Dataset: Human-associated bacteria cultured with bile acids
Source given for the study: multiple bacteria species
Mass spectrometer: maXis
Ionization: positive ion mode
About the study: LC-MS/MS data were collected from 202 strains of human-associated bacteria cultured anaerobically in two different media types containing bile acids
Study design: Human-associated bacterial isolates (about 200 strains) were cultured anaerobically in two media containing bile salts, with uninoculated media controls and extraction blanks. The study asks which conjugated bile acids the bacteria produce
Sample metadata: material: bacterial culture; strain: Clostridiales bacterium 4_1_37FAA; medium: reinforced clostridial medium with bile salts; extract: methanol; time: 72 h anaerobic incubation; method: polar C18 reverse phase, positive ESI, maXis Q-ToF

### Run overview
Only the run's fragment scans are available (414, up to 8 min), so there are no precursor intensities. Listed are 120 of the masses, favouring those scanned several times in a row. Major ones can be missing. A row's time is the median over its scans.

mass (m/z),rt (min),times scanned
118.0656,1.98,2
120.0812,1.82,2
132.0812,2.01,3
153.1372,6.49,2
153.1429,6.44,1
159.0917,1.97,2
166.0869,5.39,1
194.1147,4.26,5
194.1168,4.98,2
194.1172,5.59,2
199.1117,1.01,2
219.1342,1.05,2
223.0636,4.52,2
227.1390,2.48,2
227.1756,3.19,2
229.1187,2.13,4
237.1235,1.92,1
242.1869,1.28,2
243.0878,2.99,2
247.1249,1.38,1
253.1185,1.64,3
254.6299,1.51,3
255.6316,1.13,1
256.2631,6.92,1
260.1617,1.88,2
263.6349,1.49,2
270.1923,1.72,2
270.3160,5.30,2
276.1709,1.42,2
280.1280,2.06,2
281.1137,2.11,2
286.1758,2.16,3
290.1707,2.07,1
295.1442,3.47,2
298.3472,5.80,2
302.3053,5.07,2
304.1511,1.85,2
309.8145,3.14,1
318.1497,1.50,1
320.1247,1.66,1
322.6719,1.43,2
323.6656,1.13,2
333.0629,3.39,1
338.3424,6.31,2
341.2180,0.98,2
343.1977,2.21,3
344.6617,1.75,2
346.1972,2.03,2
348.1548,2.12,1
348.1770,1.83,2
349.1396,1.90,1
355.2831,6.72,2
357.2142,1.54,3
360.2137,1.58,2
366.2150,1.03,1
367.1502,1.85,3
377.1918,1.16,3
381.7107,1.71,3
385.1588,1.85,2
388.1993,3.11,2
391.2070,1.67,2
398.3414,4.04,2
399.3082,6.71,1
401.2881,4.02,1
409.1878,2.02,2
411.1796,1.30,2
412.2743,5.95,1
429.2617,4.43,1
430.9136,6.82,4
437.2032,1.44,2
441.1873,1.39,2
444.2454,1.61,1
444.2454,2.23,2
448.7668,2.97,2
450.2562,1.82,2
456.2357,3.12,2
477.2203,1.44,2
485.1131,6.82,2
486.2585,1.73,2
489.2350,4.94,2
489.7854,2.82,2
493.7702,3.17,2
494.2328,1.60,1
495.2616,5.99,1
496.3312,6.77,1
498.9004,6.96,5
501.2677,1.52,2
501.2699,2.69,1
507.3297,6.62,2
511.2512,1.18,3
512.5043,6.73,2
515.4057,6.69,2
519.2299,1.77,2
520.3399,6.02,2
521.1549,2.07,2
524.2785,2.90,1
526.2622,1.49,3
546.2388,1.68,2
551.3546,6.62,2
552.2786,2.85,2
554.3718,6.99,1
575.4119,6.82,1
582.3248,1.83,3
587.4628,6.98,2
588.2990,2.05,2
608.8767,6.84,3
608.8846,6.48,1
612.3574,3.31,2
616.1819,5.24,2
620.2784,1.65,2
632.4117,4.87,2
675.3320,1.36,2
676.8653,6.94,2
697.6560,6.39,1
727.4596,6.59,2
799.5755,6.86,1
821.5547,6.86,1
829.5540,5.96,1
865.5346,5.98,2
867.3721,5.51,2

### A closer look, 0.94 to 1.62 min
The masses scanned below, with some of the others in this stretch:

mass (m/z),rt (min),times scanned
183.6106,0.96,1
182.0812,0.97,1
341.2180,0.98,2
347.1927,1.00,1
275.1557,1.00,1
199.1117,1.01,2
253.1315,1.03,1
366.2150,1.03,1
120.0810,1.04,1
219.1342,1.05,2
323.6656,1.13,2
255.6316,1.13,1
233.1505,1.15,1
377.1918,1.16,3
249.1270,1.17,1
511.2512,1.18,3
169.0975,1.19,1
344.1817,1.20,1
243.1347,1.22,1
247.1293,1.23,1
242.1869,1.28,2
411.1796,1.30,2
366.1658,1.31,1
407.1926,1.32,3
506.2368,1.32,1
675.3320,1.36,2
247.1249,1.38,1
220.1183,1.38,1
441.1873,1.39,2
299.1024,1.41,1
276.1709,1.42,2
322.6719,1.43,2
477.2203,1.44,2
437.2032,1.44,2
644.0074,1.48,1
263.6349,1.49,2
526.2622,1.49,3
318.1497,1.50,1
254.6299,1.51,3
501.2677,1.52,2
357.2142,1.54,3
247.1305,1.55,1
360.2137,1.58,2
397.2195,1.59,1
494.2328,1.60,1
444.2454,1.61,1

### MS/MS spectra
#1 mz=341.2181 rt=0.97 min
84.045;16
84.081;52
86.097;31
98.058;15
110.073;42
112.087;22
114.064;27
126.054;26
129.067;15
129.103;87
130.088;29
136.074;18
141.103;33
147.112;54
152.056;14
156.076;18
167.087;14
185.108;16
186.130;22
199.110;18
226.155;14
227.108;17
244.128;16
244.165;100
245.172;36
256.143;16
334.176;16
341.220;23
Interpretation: Likely formula C16H28N4O4 ([M+H]+, ion C16H29N4O4+). Confidence 0.85.
Peak formulas, by exact mass:
- 84.045 C4H6NO+
- 84.081 C5H10N+
- 86.097 C5H12N+
- 112.087 C5H10N3+
- 129.067 C5H9N2O2+
- 129.103 C6H13N2O+
- 141.103 C7H13N2O+
- 167.087 C13H11+
- 185.108 C12H13N2+
- 226.155 C11H20N3O2+ (loss of C5H9NO2)
- 244.165 C11H22N3O3+ (loss of C5H7NO)
- 256.143 C12H20N2O4+•
- 341.220 precursor
Structure candidates for C16H28N4O4 [M+H]+, most likely first:
- prolylprolyllysine, NCCCCC(NC(=O)C1CCCN1C(=O)C1CCCN1)C(=O)O, p=0.34
- none of these, p=0.66

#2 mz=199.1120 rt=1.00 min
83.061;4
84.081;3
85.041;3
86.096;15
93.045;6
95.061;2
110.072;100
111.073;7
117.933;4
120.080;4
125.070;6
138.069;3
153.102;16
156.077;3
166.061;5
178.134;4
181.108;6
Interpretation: No confident formula. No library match.

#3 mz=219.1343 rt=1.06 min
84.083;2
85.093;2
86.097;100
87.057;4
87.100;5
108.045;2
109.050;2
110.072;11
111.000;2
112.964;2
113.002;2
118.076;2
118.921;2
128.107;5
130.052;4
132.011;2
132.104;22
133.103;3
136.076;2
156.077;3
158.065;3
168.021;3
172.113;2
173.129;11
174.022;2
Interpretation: Likely formula C9H18N2O4 ([M+H]+, ion C9H19N2O4+). Confidence 0.81. Class: Carboxylic acids and derivatives. A better scan would help confirm this.
Peak formulas, by exact mass:
- 86.097 C5H12N+ (loss of C4H7NO4)
- 128.107 C7H14NO+ (loss of C2H5NO3)
- 173.129 C8H17N2O2+ (loss of CH2O2)
Structure candidates for C9H18N2O4 [M+H]+, most likely first:
- Serylleucine, CC(C)CC(NC(=O)C(N)CO)C(=O)O, p=0.13
- CC(C)CC(NC(=O)C(O)CN)C(=O)O, p=0.03
- Ser-Ile, CCC(C)C(NC(=O)C(N)CO)C(=O)O, p=0.03
- none of these, p=0.81

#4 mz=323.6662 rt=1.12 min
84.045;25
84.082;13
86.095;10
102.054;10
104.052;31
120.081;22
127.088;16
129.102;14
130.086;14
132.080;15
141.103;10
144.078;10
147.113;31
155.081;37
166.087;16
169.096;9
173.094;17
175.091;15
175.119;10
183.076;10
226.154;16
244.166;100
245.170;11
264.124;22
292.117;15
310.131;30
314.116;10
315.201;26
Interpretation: By mass alone: 120.081 C8H10N+, 102.054 C4H8NO2+, 84.082 C5H10N+, 84.045 C4H6NO+. Possible markers: 120.081 (phenylalanine immonium), 84.045 (glutamate or glutamine fragment). No confident formula. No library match.

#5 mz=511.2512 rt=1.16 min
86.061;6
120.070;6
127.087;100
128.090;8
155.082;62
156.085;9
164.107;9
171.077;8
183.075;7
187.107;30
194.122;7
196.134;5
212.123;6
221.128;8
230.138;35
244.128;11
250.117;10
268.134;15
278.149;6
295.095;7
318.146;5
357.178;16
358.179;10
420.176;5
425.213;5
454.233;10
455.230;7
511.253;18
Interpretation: [M+H]+ of C22H34N6O8; a weak lead is CC(NC(=O)C1CCCN1C(=O)CNC(=O)C1CC(O)CN1C(=O)C1CCCN1C(=O)CN)C(=O)O or something close to it. Confidence 0.67.
Peak formulas, by exact mass:
- 86.061 C4H8NO+
- 127.087 C6H11N2O+
- 155.082 C7H11N2O2+
- 164.107 C10H14NO+
- 171.077 C7H11N2O3+
- 196.134 C11H18NO2+
- 221.128 C12H17N2O2+
- 268.134 C17H18NO2+
- 318.146 C16H20N3O4+ (loss of C6H15N3O4)
- 357.178 C15H25N4O6+ (loss of C7H10N2O2)
- 420.176 C20H26N3O7+ (loss of C2H9N3O)
- 425.213 C18H29N6O6+ (loss of C4H6O2)
- 454.233 C20H32N5O7+ (loss of C2H3NO)
- 511.253 precursor

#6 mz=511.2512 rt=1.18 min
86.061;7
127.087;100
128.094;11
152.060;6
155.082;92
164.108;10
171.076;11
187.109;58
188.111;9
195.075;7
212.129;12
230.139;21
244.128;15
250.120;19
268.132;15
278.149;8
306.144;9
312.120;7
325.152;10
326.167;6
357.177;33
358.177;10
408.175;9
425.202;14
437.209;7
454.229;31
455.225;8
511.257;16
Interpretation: [M+H]+ of C22H34N6O8; a weak lead is CC(NC(=O)C1CCCN1C(=O)CNC(=O)C1CC(O)CN1C(=O)C1CCCN1C(=O)CN)C(=O)O or something close to it. Confidence 0.68. Class: Polypeptides.
Peak formulas, by exact mass:
- 86.061 C4H8NO+
- 127.087 C6H11N2O+
- 155.082 C7H11N2O2+
- 187.109 C8H15N2O3+
- 212.129 C11H18NO3+
- 250.120 C12H16N3O3+
- 268.132 C17H18NO2+
- 278.149 C14H20N3O3+
- 312.120 C13H18N3O6+ (loss of C9H17N3O2)
- 325.152 C14H21N4O5+ (loss of C8H14N2O3)
- 326.167 C10H24N5O7+ (loss of C12H11NO)
- 357.177 C15H25N4O6+ (loss of C7H10N2O2)
- 358.177 C19H24N3O4+ (loss of C3H11N3O4)
- 425.202 C19H29N4O7+ (loss of C3H6N2O)
- 454.229 C20H32N5O7+ (loss of C2H3NO)
- 455.225 C19H31N6O7+ (loss of C3H4O)
- 511.257 precursor

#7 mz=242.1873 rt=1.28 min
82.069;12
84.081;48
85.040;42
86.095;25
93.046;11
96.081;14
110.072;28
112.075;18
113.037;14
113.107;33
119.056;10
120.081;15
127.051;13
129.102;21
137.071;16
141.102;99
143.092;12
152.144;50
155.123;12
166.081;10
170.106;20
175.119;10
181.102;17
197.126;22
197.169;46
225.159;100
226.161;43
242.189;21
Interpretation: Ion formula C12H24N3O2+; adduct and structure open. A better scan would help confirm this. Confidence 0.90.
Peak formulas, by exact mass:
- 84.081 C5H10N+ (loss of C7H14N2O2)
- 85.040 C3H5N2O+ (loss of C9H19NO)
- 96.081 C6H10N+ (loss of C6H14N2O2)
- 110.072 C5H8N3+ (loss of C7H16O2)
- 112.075 C6H10NO+ (loss of C6H14N2O)
- 113.107 C6H13N2+ (loss of C6H11NO2)
- 120.081 C8H10N+
- 127.051 C5H7N2O2+ (loss of C7H17N)
- 129.102 C6H13N2O+ (loss of C6H11NO)
- 141.102 C7H13N2O+ (loss of C5H11NO)
- 152.144 C10H18N+ (loss of C2H6N2O2)
- 225.159 C12H21N2O2+ (loss of NH3)
- 242.189 precursor
Structure candidates for C12H23N3O2 [M+H]+, most likely first:
- 3-(4-aminobutyl)-6-(2-methylpropyl)piperazine-2,5-dione, CC(C)CC1NC(=O)C(CCCCN)NC1=O, p=0.12
- none of these, p=0.88

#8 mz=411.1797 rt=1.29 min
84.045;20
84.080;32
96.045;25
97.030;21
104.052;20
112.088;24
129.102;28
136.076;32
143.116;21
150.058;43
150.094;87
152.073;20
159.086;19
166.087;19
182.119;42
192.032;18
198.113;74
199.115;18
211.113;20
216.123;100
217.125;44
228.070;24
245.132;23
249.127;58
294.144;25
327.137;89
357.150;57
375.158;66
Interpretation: Likely formula C16H30N2O8S ([M+H]+, ion C16H31N2O8S+). A better scan would help confirm this. Confidence 0.83.
Peak formulas, by exact mass:
- 84.045 C4H6NO+
- 96.045 C5H6NO+
- 104.052 C4H10NS+
- 129.102 C6H13N2O+
- 136.076 C8H10NO+
- 150.058 C5H12NO2S+
- 152.073 C5H14NO2S+
- 166.087 C9H12NO2+
- 182.119 C10H16NO2+
- 198.113 C10H16NO3+
- 211.113 C15H15O+
- 216.123 C10H18NO4+ (loss of C6H13NO4S)
- 245.132 C11H21N2O2S+ (loss of C5H10O6)
- 249.127 C10H21N2O3S+ (loss of C6H10O5)
- 327.137 C15H23N2O4S+
- 357.150 C16H25N2O5S+ (loss of 3 H2O)
- 375.158 C16H27N2O6S+ (loss of 2 H2O)
Structure candidates for C16H30N2O8S [M+H]+, most likely first:
- CSCCC(NC(=O)C(NCC(=O)C(O)C(O)C(O)CO)C(C)C)C(=O)O (in silico), p=0.08
- CSCCC(NC(=O)C(NCC1(O)OCC(O)C(O)C1O)C(C)C)C(=O)O (in silico), p=0.03
- none of these, p=0.89

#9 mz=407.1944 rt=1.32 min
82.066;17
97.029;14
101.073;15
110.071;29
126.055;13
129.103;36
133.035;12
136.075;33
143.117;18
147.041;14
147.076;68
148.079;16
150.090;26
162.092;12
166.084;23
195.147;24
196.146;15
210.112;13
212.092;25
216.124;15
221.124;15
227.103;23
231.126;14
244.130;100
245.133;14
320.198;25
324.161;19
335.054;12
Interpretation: Best ion formula, uncertain: C19H27N4O6+. A better scan would help confirm this. Confidence 0.71.
Peak formulas, by exact mass:
- 82.066 C5H8N+
- 97.029 C5H5O2+
- 110.071 C5H8N3+
- 126.055 C6H8NO2+
- 129.103 C6H13N2O+
- 147.041 C4H7N2O4+
- 150.090 C7H10N4+•
- 162.092 C10H12NO+
- 210.112 C11H16NO3+ (loss of C8H11N3O3)
- 212.092 C10H14NO4+ (loss of C9H13N3O2)
- 216.124 C10H18NO4+ (loss of C9H9N3O2)
- 221.124 C7H17N4O4+ (loss of C12H10O2)
- 227.103 C10H15N2O4+ (loss of C9H12N2O2)
- 231.126 C14H17NO2+•
- 244.130 C10H18N3O4+ (loss of C9H9NO2)
- 320.198 C17H26N3O3+ (loss of C2HNO3)
Structure candidates for C19H26N4O6 [M+H]+, most likely first:
- Tyr-Pro-Gln, NC(=O)CCC(NC(=O)C1CCCN1C(=O)C(N)Cc1ccc(O)cc1)C(=O)O, p=0.20
- CC(NC(=O)C1CCCN1C(=O)C(N)Cc1ccc(O)cc1)C(=O)NCC(=O)O (in silico), p=0.03
- none of these, p=0.77

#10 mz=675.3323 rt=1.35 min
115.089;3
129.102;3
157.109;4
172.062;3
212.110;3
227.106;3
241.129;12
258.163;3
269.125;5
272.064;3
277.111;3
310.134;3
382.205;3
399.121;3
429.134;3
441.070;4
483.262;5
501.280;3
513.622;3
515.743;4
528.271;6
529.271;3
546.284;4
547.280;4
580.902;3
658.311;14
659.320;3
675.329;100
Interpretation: Likely formula C27H46N8O12 ([M+H]+, ion C27H47N8O12+). A better scan would help confirm this. Confidence 0.75.
Peak formulas, by exact mass:
- 129.102 C6H13N2O+
- 157.109 C6H13N4O+
- 172.062 C8H6N5+
- 227.106 C15H15O2+
- 258.163 C17H22O2+•
- 272.064 C8H10N5O6+
- 399.121 C9H19N8O10+
- 429.134 C10H21N8O11+
- 675.329 precursor
Structure candidates for C27H46N8O12 [M+H]+, most likely first:
- CC(C)CC(NC(=O)C(CCC(=O)O)NC(=O)C(N)CCCN=C(N)N)C(=O)NC(CCC(=O)O)C(=O)NC(CCC(=O)O)C(=O)O, p=0.12
- CCC(C)C(NC(=O)C(CCC(=O)O)NC(=O)C(N)CCCNC(=N)N)C(=O)NC(CCC(=O)O)C(=O)NC(CCC(=O)O)C(=O)O (in silico), p=0.03
- none of these, p=0.85

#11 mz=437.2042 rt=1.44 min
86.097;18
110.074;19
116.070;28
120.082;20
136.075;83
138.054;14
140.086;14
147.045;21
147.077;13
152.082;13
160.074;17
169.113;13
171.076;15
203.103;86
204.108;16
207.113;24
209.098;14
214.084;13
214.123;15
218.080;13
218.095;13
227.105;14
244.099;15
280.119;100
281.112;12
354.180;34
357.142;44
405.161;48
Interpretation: Likely formula C20H28N4O7 ([M+H]+, ion C20H29N4O7+). Confidence 0.76.
Peak formulas, by exact mass:
- 86.097 C5H12N+
- 116.070 C5H10NO2+
- 120.082 C8H10N+
- 138.054 C7H8NO2+
- 147.045 C9H7O2+
- 147.077 C5H11N2O3+
- 152.082 C7H10N3O+
- 171.076 C7H11N2O3+
- 203.103 C8H15N2O4+
- 207.113 C11H15N2O2+
- 214.123 C14H16NO+
- 218.095 C13H14O3+•
- 227.105 C13H13N3O+•
- 244.099 C17H12N2+•
- 280.119 C14H18NO5+ (loss of C6H11N3O2)
- 281.112 C13H17N2O5+ (loss of C7H12N2O2)
- 357.142 C14H21N4O7+ (loss of C6H8)

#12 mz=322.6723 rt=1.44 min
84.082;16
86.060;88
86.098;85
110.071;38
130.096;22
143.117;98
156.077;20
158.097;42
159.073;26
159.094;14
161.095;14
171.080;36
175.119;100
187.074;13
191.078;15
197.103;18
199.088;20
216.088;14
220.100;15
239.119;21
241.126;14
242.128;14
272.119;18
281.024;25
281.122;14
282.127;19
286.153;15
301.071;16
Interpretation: By mass alone: 110.071 C5H8N3+, 86.060 C4H8NO+, 84.082 C5H10N+. Possible markers: 110.071 (histidine immonium), 84.082 (lysine or pipecolate immonium). No confident formula. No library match.

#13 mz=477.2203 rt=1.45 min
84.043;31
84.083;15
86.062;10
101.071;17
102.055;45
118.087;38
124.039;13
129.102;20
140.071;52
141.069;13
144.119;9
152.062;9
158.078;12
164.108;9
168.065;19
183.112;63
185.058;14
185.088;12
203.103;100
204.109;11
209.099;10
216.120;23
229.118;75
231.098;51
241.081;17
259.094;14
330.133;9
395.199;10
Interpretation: Likely magnesium adduct ion: MgC15H39N3O10S+. Confidence 0.54.

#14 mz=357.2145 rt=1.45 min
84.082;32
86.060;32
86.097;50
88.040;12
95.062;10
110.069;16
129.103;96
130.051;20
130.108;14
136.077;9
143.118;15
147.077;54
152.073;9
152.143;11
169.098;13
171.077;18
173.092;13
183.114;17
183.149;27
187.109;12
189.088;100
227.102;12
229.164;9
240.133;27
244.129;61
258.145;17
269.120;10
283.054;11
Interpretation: Likely formula C16H28N4O5 ([M+H]+, ion C16H29N4O5+). A better scan would help confirm this. Confidence 0.77.
Peak formulas, by exact mass:
- 84.082 C5H10N+
- 86.060 C4H8NO+
- 86.097 C5H12N+
- 88.040 C3H6NO2+
- 129.103 C6H13N2O+
- 143.118 C7H15N2O+
- 147.077 C5H11N2O3+
- 152.143 C10H18N+
- 169.098 C8H13N2O2+ (loss of C8H16N2O3)
- 171.077 C7H11N2O3+ (loss of C9H18N2O2)
- 173.092 C7H13N2O3+ (loss of C9H16N2O2)
- 183.114 C9H15N2O2+ (loss of C7H14N2O3)
- 183.149 C10H19N2O+ (loss of C6H10N2O4)
- 187.109 C8H15N2O3+ (loss of C8H14N2O2)
- 189.088 C7H13N2O4+ (loss of C9H16N2O)
- 227.102 C10H15N2O4+ (loss of C6H14N2O)
- 244.129 C10H18N3O4+ (loss of C6H11NO)
- 258.145 C11H20N3O4+ (loss of C5H9NO)
Structure candidates for C16H28N4O5 [M+H]+, most likely first:
- Ile-Pro-Gln, CCC(C)C(N)C(=O)N1CCCC1C(=O)NC(CCC(N)=O)C(=O)O, p=0.28
- Leu-Pro-Gln, CC(C)CC(N)C(=O)N1CCCC1C(=O)NC(CCC(N)=O)C(=O)O, p=0.14
- none of these, p=0.58

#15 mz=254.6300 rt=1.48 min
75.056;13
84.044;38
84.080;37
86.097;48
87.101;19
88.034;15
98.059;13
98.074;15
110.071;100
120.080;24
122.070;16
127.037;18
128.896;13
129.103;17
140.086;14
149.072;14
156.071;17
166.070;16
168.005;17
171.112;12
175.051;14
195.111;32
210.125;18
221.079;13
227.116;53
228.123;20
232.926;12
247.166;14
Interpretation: No confident formula. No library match.

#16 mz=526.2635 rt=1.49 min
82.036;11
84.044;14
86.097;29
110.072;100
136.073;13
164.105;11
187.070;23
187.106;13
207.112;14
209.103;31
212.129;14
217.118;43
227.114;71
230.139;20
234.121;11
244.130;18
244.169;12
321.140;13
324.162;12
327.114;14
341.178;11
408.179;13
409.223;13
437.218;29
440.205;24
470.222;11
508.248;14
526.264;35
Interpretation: Best ion formula, uncertain: C22H36N7O8+. A better scan would help confirm this. Confidence 0.51.
Peak formulas, by exact mass:
- 84.044 C4H6NO+
- 86.097 C5H12N+
- 110.072 C5H8N3+
- 187.070 C5H9N5O3+•
- 212.129 C11H18NO3+
- 217.118 C9H17N2O4+
- 227.114 C9H15N4O3+
- 244.169 C16H22NO+
- 321.140 C11H21N4O7+
- 324.162 C9H22N7O6+
- 341.178 C10H25N6O7+ (loss of C12H11NO)
- 526.264 precursor

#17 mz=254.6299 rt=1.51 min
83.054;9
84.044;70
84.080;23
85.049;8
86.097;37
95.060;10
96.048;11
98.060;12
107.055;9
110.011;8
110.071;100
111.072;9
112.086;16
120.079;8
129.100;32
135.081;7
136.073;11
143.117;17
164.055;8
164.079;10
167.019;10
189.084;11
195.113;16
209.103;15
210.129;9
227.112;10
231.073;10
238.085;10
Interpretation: No confident formula. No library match.

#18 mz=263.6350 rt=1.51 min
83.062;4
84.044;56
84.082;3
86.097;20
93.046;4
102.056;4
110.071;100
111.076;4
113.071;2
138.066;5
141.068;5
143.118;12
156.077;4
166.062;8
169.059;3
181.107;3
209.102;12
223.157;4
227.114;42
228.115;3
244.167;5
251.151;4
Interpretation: No confident formula. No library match.

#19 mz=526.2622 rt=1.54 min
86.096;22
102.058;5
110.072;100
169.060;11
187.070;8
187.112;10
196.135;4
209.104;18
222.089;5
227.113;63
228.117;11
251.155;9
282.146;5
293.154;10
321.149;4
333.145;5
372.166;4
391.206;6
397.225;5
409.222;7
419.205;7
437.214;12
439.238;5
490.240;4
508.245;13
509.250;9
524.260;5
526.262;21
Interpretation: [M+H]+ of C22H35N7O8; a weak lead is CC(C)CC(NC(=O)CNC(=O)C(N)CCC(=O)O)C(=O)NC(Cc1cnc[nH]1)C(=O)NC(C)C(=O)O or something close to it. Confidence 0.50. Class: Polypeptides.
Peak formulas, by exact mass:
- 86.096 C5H12N+
- 110.072 C5H8N3+
- 169.060 C7H9N2O3+
- 187.112 C13H15O+
- 209.104 C9H13N4O2+
- 251.155 C17H19N2+
- 333.145 C17H21N2O5+ (loss of C5H15N5O3)
- 372.166 C17H26NO8+ (loss of C5H10N6)
- 419.205 C19H27N6O5+ (loss of C3H9NO3)
- 437.214 C19H29N6O6+ (loss of C3H7NO2)
- 490.240 C22H32N7O6+ (loss of 2 H2O)
Structure candidates for C22H35N7O8 [M+H]+, most likely first:
- CC(C)CC(NC(=O)CNC(=O)C(N)CCC(=O)O)C(=O)NC(Cc1cnc[nH]1)C(=O)NC(C)C(=O)O, p=0.12
- none of these, p=0.88

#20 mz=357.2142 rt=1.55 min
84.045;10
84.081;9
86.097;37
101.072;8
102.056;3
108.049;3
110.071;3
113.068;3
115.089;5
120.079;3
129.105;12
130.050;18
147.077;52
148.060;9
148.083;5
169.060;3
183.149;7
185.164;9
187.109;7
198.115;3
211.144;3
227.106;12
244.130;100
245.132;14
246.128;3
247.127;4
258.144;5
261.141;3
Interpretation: [M+H]+ of C16H28N4O5; a weak lead is Ile-Pro-Gln, CCC(C)C(N)C(=O)N1CCCC1C(=O)NC(CCC(N)=O)C(=O)O or something close to it. Confidence 0.52.
Peak formulas, by exact mass:
- 84.045 C4H6NO+
- 84.081 C5H10N+
- 86.097 C5H12N+
- 101.072 C4H9N2O+
- 130.050 C5H8NO3+
- 147.077 C5H11N2O3+
- 148.060 C5H10NO4+
- 183.149 C10H19N2O+ (loss of C6H10N2O4)
- 185.164 C10H21N2O+ (loss of C6H8N2O4)
- 187.109 C8H15N2O3+ (loss of C8H14N2O2)
- 244.130 C10H18N3O4+ (loss of C6H11NO)
- 258.144 C11H20N3O4+ (loss of C5H9NO)
Structure candidates for C16H28N4O5 [M+H]+, most likely first:
- Ile-Pro-Gln, CCC(C)C(N)C(=O)N1CCCC1C(=O)NC(CCC(N)=O)C(=O)O, p=0.38
- Leu-Pro-Gln, CC(C)CC(N)C(=O)N1CCCC1C(=O)NC(CCC(N)=O)C(=O)O, p=0.20
- none of these, p=0.42

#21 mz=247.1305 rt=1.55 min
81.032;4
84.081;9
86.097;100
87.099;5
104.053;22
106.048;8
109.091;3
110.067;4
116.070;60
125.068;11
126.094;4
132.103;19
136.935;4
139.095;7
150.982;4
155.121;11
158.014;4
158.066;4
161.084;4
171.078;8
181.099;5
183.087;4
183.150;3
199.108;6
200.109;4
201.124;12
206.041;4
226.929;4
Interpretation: Likely formula C10H18N2O5 ([M+H]+, ion C10H19N2O5+). Confidence 0.79. Class: Carboxylic acids and derivatives. A better scan would help confirm this.
Peak formulas, by exact mass:
- 84.081 C5H10N+ (loss of C5H9NO5)
- 86.097 C5H12N+ (loss of C5H7NO5)
- 116.070 C5H10NO2+ (loss of C5H9NO3)
- 199.108 C9H15N2O3+ (loss of CH4O2)
- 201.124 C9H17N2O3+ (loss of CH2O2)
Structure candidates for C10H18N2O5 [M+H]+, most likely first:
- aspartylleucine, CC(C)CC(NC(=O)C(N)CC(=O)O)C(=O)O, p=0.07
- Leu-Asp, CC(C)CC(N)C(=O)NC(CC(=O)O)C(=O)O, p=0.05
- beta-Aspartylleucine, CC(C)CC(NC(=O)CC(N)C(=O)O)C(=O)O, p=0.03
- none of these, p=0.85

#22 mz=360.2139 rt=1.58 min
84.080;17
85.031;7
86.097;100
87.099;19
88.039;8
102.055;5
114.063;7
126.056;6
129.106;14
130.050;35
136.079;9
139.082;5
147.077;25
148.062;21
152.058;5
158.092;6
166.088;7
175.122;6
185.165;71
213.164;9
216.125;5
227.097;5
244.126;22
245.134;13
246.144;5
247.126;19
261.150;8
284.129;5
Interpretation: [M+H]+ of C16H29N3O6; a weak lead is Leu-Val-Glu, CC(C)CC(N)C(=O)NC(C(=O)NC(CCC(=O)O)C(=O)O)C(C)C or something close to it. Confidence 0.52.
Peak formulas, by exact mass:
- 84.080 C5H10N+
- 86.097 C5H12N+
- 88.039 C3H6NO2+
- 102.055 C4H8NO2+
- 126.056 C6H8NO2+
- 130.050 C5H8NO3+
- 147.077 C5H11N2O3+
- 148.062 C5H10NO4+
- 158.092 C6H12N3O2+
- 185.165 C10H21N2O+ (loss of C6H9NO5)
- 246.144 C10H20N3O4+ (loss of C6H10O2)
Structure candidates for C16H29N3O6 [M+H]+, most likely first:
- Leu-Val-Glu, CC(C)CC(N)C(=O)NC(C(=O)NC(CCC(=O)O)C(=O)O)C(C)C, p=0.29
- Ile-Val-Glu, CCC(C)C(N)C(=O)NC(C(=O)NC(CCC(=O)O)C(=O)O)C(C)C, p=0.13
- none of these, p=0.58

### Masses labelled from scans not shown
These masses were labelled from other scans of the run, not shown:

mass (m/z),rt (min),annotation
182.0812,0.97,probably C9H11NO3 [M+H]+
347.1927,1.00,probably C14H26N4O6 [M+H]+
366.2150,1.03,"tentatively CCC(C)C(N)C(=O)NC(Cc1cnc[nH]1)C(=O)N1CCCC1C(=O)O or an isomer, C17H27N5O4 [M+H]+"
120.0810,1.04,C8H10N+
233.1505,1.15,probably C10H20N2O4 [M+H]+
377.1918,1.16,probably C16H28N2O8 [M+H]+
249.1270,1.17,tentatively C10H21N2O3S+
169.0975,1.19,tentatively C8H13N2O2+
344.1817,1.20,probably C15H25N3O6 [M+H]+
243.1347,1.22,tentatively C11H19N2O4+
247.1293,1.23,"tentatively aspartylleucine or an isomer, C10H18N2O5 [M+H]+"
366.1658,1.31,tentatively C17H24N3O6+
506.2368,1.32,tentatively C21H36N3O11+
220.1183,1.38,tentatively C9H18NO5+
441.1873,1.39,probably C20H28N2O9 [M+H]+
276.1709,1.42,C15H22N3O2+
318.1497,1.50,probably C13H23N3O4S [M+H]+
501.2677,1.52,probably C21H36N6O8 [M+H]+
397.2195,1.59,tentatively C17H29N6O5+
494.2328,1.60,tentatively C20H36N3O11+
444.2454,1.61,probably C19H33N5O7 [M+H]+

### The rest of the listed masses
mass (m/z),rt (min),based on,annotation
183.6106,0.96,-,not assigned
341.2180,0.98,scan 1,probably C16H28N4O4 [M+H]+
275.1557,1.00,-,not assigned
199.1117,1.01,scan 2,not assigned
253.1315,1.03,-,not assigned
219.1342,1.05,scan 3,probably C9H18N2O4 [M+H]+
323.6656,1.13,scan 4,not assigned
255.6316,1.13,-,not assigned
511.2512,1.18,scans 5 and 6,"tentatively CC(NC(=O)C1CCCN1C(=O)CNC(=O)C1CC(O)CN1C(=O)C1CCCN1C(=O)CN)C(=O)O or an isomer, C22H34N6O8 [M+H]+"
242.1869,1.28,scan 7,probably C12H24N3O2+
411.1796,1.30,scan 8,probably C16H30N2O8S [M+H]+
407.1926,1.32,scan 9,tentatively C19H27N4O6+
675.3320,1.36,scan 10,probably C27H46N8O12 [M+H]+
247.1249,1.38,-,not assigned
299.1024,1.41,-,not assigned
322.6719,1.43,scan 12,not assigned
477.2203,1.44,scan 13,probably a magnesium adduct ion
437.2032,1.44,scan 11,probably C20H28N4O7 [M+H]+
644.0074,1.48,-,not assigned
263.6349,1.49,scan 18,not assigned
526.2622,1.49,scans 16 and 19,"tentatively CC(C)CC(NC(=O)CNC(=O)C(N)CCC(=O)O)C(=O)NC(Cc1cnc[nH]1)C(=O)NC(C)C(=O)O or an isomer, C22H35N7O8 [M+H]+"
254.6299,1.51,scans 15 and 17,not assigned
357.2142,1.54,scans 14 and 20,"tentatively Ile-Pro-Gln or an isomer, C16H28N4O5 [M+H]+"
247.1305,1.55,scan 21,probably C10H18N2O5 [M+H]+
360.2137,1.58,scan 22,"tentatively Leu-Val-Glu or an isomer, C16H29N3O6 [M+H]+"